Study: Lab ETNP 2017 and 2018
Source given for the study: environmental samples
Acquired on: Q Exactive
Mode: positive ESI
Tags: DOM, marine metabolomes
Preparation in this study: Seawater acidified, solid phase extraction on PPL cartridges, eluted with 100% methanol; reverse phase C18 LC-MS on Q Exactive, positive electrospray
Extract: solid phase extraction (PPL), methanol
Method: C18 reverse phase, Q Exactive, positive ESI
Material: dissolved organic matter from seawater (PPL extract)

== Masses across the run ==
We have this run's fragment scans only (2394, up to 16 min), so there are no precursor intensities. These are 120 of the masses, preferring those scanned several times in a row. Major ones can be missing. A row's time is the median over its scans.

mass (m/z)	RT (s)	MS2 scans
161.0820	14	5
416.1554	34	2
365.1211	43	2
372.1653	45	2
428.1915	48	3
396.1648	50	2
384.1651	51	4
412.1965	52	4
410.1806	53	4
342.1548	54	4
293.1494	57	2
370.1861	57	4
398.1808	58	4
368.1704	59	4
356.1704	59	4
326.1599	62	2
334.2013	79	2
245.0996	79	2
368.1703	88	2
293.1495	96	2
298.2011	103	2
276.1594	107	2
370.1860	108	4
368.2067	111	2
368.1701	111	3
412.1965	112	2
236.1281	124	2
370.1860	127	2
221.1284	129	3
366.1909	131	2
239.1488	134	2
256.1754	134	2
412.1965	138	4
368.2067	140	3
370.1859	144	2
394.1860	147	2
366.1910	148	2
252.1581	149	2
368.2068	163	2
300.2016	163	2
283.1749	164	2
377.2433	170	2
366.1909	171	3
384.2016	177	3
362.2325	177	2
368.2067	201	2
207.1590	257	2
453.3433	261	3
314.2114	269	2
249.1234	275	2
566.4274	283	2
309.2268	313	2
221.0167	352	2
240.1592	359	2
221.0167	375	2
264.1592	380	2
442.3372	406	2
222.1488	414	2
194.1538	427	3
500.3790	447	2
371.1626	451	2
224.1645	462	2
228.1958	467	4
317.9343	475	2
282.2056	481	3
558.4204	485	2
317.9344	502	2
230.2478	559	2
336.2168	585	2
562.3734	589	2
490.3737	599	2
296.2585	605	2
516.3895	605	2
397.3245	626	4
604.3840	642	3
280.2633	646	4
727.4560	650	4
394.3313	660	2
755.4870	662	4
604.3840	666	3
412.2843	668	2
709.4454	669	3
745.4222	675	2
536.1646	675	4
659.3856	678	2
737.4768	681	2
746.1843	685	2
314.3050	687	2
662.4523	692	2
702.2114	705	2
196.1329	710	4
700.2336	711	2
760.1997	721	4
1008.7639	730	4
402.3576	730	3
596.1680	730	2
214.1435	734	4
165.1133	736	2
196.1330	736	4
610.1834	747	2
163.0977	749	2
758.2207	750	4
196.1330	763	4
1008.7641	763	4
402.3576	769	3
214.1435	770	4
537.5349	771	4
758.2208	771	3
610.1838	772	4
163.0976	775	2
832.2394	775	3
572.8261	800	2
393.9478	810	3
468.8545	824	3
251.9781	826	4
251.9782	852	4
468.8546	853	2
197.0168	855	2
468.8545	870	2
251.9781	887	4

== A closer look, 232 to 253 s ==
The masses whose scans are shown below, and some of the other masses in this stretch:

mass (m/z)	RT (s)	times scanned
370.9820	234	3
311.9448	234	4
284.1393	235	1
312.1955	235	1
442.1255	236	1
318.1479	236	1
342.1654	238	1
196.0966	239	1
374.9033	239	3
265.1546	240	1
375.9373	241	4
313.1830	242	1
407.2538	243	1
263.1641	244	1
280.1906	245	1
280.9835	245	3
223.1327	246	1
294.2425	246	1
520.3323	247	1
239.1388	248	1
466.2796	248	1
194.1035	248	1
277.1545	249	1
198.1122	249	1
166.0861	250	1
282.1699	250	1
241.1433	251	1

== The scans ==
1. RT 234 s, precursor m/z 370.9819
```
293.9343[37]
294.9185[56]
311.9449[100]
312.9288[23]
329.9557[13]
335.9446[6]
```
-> Likely inorganic or metal-containing ion. (p = 0.80)

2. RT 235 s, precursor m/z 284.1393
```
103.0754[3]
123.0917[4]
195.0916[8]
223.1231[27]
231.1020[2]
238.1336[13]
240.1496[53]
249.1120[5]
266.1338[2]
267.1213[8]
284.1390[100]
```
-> Best ion formula, uncertain: C16H18N3O2+. (p = 0.63).
Peaks: 103.0754 = C5H11O2+ | 123.0917 = C7H11N2+ | 195.0916 = C13H11N2+ | 223.1231 = C15H15N2+ | 238.1336 = C15H16N3+ | 240.1496 = C15H18N3+ | 284.1390 = precursor

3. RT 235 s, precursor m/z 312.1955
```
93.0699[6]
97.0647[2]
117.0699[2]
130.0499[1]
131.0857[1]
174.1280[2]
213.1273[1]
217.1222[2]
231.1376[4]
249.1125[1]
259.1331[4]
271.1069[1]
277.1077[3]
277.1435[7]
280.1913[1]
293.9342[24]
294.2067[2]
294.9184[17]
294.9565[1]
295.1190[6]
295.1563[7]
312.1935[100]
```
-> Low-mass fragments fit 174.1280 C12H16N+, 131.0857 C10H11+, 117.0699 C9H9+, 97.0647 C6H9O+, 93.0699 C7H9+.

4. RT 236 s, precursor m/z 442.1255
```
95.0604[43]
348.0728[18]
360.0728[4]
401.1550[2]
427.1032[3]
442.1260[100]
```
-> Formula candidates: C22H24N3O3S2+ 0.69; C22H16N7O4+ 0.15. Top candidate: [M+H]+ of C22H23N3O3S2. If C22H24N3O3S2+: fragment formulas: 360.0728 C18H18NO3S2+, 348.0728 C17H18NO3S2+, 95.0604 C5H7N2+.

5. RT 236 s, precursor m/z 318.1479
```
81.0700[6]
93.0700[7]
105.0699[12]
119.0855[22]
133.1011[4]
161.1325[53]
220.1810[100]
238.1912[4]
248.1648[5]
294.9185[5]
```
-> Low-mass fragments fit 161.1325 C12H17+, 119.0855 C9H11+, 105.0699 C8H9+, 93.0700 C7H9+, 81.0700 C6H9+. Formula candidates: C13H24N3O4S+ 0.43.

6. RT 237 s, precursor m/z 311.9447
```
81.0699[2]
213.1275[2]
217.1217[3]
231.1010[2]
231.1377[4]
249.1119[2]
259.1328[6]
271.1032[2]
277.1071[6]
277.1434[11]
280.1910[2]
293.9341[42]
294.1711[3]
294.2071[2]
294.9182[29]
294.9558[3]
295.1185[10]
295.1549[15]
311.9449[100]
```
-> Neutral losses: NH3 to 294.9182, H2O to 293.9341.

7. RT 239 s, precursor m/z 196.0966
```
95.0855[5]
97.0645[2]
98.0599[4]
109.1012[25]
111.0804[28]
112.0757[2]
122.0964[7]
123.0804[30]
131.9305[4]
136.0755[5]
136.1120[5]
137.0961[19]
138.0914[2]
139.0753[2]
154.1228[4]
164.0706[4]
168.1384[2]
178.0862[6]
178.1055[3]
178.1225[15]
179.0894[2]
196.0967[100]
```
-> The ion is C10H14NO3+. (p = 0.99).
Peaks: 95.0855 = C7H11+ | 97.0645 = C6H9O+ | 98.0599 = C5H8NO+ | 109.1012 = C8H13+ | 111.0804 = C7H11O+ | 112.0757 = C6H10NO+ | 122.0964 = C8H12N+ | 123.0804 = C8H11O+ | 136.0755 = C8H10NO+ | 137.0961 = C9H13O+ | 138.0914 = C8H12NO+ | 139.0753 = C8H11O2+ | 164.0706 = C9H10NO2+ | 178.0862 = C10H12NO2+ | 196.0967 = precursor

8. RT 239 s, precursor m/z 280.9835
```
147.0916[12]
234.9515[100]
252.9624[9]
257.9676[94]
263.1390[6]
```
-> Likely inorganic or metal-containing ion. (p = 0.80)

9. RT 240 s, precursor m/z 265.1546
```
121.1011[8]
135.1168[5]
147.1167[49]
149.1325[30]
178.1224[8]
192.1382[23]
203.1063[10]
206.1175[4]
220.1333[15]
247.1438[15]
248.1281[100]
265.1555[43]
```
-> The ion is C14H21N2O3+. (p = 0.99).
Peaks: 121.1011 = C9H13+ | 135.1168 = C10H15+ | 147.1167 = C11H15+ | 149.1325 = C11H17+ | 178.1224 = C11H16NO+ | 192.1382 = C12H18NO+ | 203.1063 = C13H15O2+ | 206.1175 = C12H16NO2+ | 220.1333 = C13H18NO2+ | 247.1438 = C14H19N2O2+ | 248.1281 = C14H18NO3+ | 265.1555 = precursor

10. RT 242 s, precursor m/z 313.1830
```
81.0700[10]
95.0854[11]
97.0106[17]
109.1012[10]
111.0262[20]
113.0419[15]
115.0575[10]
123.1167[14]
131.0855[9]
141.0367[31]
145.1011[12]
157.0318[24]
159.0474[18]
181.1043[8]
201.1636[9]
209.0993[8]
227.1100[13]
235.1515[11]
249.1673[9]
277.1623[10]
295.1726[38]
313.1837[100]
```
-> Best ion formula, uncertain: C17H29O3S+. (p = 0.85).
Peaks: 81.0700 = C6H9+ | 95.0854 = C7H11+ | 97.0106 = C5H5S+ | 109.1012 = C8H13+ | 111.0262 = C6H7S+ | 113.0419 = C6H9S+ | 115.0575 = C6H11S+ | 123.1167 = C9H15+ | 131.0855 = C10H11+ | 141.0367 = C7H9OS+ | 145.1011 = C11H13+ | 157.0318 = C7H9O2S+ | 159.0474 = C7H11O2S+ | 181.1043 = C11H17S+ | 201.1636 = C15H21+ | 209.0993 = C12H17OS+ | 227.1100 = C12H19O2S+ | 235.1515 = C15H23S+ | 249.1673 = C16H25S+ | 277.1623 = C17H25OS+ | 295.1726 = C17H27O2S+ | 313.1837 = precursor

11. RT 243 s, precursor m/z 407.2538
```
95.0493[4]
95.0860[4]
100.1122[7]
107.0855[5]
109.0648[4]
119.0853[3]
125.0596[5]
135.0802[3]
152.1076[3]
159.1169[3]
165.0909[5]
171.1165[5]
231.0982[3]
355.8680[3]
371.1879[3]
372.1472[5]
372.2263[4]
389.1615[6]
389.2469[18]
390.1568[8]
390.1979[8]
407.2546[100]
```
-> Best ion formula, uncertain: C22H35N2O5+.

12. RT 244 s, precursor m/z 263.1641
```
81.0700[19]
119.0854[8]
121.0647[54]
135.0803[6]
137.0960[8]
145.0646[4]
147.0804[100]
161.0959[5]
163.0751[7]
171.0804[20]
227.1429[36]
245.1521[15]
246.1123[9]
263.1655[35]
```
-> Likely formula C16H22O3 ([M+H]+, ion C16H23O3+). (p = 0.82).
Peaks: 81.0700 = C6H9+ | 119.0854 = C9H11+ | 121.0647 = C8H9O+ | 135.0803 = C9H11O+ | 137.0960 = C9H13O+ | 145.0646 = C10H9O+ | 147.0804 = C10H11O+ | 161.0959 = C11H13O+ | 163.0751 = C10H11O2+ | 227.1429 = C16H19O+ | 263.1655 = precursor

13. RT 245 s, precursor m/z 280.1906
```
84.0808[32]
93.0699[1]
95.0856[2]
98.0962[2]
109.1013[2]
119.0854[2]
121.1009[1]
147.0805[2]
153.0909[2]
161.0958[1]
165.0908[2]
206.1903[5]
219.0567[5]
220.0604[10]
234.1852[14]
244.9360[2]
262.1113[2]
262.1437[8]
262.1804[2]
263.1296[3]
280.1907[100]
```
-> The ion is C16H26NO3+. (p = 0.99).
Peaks: 84.0808 = C5H10N+ | 93.0699 = C7H9+ | 95.0856 = C7H11+ | 98.0962 = C6H12N+ | 109.1013 = C8H13+ | 119.0854 = C9H11+ | 121.1009 = C9H13+ | 147.0805 = C10H11O+ | 153.0909 = C9H13O2+ | 161.0958 = C11H13O+ | 165.0908 = C10H13O2+ | 206.1903 = C14H24N+ | 234.1852 = C15H24NO+ | 262.1804 = C16H24NO2+ | 280.1907 = precursor

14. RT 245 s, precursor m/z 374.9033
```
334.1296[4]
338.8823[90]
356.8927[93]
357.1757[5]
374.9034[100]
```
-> Likely inorganic or metal-containing ion. (p = 0.80)

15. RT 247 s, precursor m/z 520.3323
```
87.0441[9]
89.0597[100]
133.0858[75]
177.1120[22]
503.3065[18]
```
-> C22H46O12, seen as [M+NH4]+. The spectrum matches undecaethylene glycol, OCCOCCOCCOCCOCCOCCOCCOCCOCCOCCOCCO (MSI level 2). Class: Organic oxygen compounds / Organooxygen compounds.
Peaks: 87.0441 = C4H7O2+ | 89.0597 = C4H9O2+ (*CCOCCO) | 133.0858 = C6H13O3+ (*CCOCCOCCO) | 177.1120 = C8H17O4+ (*CCOCCOCCOCCO) | 503.3065 = C22H47O12+

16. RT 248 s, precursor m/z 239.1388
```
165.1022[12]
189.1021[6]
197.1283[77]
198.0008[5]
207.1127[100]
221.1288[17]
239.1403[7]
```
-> Likely formula C12H18N2O3 ([M+H]+, ion C12H19N2O3+). (p = 0.90).
Peaks: 165.1022 = C9H13N2O+ | 189.1021 = C11H13N2O+ | 197.1283 = C10H17N2O2+ | 207.1127 = C11H15N2O2+ | 221.1288 = C12H17N2O2+ | 239.1403 = precursor

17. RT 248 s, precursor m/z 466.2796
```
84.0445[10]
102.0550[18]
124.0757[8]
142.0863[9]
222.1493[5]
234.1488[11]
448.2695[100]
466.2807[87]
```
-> The ion is C25H40NO7+. (p = 1.00).
Peaks: 84.0445 = C4H6NO+ | 102.0550 = C4H8NO2+ | 124.0757 = C7H10NO+ | 142.0863 = C7H12NO2+ | 222.1493 = C13H20NO2+ | 234.1488 = C14H20NO2+ | 448.2695 = C25H38NO6+ | 466.2807 = precursor

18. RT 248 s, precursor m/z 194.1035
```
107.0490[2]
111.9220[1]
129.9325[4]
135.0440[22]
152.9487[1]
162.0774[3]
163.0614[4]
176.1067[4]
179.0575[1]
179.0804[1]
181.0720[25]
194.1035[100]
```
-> Best ion formula, uncertain: C8H12N5O+. The call may need more than this one scan.

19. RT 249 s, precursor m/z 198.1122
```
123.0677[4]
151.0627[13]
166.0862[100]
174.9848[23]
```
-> Likely formula C10H15NO3 ([M+H]+, ion C10H16NO3+). (p = 0.96).
Peaks: 151.0627 = C8H9NO2+• | 166.0862 = C9H12NO2+

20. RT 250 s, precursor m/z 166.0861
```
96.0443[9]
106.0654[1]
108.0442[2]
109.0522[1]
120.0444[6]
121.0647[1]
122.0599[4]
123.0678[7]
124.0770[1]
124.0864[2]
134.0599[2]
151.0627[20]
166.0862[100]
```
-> The ion is C9H12NO2+. (p = 1.00).
Peaks: 96.0443 = C5H6NO+ | 106.0654 = C7H8N+ | 108.0442 = C6H6NO+ | 120.0444 = C7H6NO+ | 121.0647 = C8H9O+ | 122.0599 = C7H8NO+ | 123.0678 = C7H9NO+• | 134.0599 = C8H8NO+ | 151.0627 = C8H9NO2+• | 166.0862 = precursor

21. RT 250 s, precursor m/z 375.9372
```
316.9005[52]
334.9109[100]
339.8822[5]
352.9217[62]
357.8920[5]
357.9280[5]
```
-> Likely inorganic or metal-containing ion. (p = 0.80)

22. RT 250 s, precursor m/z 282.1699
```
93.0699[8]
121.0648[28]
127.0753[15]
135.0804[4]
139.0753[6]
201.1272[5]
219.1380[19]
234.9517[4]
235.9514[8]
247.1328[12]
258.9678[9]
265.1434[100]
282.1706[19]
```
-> Likely formula C15H20O4 ([M+NH4]+, ion C15H24NO4+). (p = 0.92).
Peaks: 93.0699 = C7H9+ | 121.0648 = C8H9O+ | 127.0753 = C7H11O2+ | 135.0804 = C9H11O+ | 139.0753 = C8H11O2+ | 201.1272 = C14H17O+ | 219.1380 = C14H19O2+ | 247.1328 = C15H19O3+ | 265.1434 = C15H21O4+ | 282.1706 = precursor

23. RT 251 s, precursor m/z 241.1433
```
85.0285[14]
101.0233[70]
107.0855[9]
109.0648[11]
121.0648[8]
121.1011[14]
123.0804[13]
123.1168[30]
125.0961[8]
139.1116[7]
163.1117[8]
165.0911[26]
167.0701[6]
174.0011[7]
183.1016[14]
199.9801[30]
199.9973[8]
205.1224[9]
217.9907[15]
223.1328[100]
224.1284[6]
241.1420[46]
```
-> Likely formula C13H20O4 ([M+H]+, ion C13H21O4+). (p = 0.93).
Peaks: 85.0285 = C4H5O2+ | 101.0233 = C4H5O3+ | 107.0855 = C8H11+ | 109.0648 = C7H9O+ | 121.0648 = C8H9O+ | 121.1011 = C9H13+ | 123.0804 = C8H11O+ | 123.1168 = C9H15+ | 125.0961 = C8H13O+ | 139.1116 = C9H15O+ | 163.1117 = C11H15O+ | 165.0911 = C10H13O2+ | 167.0701 = C9H11O3+ | 183.1016 = C10H15O3+ | 205.1224 = C13H17O2+ | 223.1328 = C13H19O3+ | 241.1420 = precursor

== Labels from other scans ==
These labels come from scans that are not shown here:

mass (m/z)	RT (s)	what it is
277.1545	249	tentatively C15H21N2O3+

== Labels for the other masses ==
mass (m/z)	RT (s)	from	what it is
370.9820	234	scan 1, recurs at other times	probably an inorganic or metal-containing ion (perhaps background, or a peak's tail)
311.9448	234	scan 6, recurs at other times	no label (perhaps background, or a peak's tail)
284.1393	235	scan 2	tentatively C16H18N3O2+
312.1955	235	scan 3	no label
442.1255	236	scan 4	no label
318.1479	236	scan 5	no label
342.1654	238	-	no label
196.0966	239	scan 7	C10H14NO3+
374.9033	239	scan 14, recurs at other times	probably an inorganic or metal-containing ion (perhaps background, or a peak's tail)
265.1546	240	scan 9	C14H21N2O3+
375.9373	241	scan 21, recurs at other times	probably an inorganic or metal-containing ion (perhaps background, or a peak's tail)
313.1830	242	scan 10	tentatively C17H29O3S+
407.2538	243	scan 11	tentatively C22H35N2O5+
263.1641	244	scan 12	probably C16H22O3 [M+H]+
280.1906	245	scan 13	C16H26NO3+
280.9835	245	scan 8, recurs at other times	probably an inorganic or metal-containing ion (perhaps background, or a peak's tail)
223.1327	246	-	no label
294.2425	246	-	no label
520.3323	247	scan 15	putatively undecaethylene glycol, C22H46O12 [M+NH4]+, usually a lab contaminant
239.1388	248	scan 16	probably C12H18N2O3 [M+H]+
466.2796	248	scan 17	C25H40NO7+
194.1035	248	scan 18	tentatively C8H12N5O+
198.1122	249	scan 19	probably C10H15NO3 [M+H]+
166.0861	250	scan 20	C9H12NO2+
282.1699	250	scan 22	probably C15H20O4 [M+NH4]+
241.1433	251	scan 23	probably C13H20O4 [M+H]+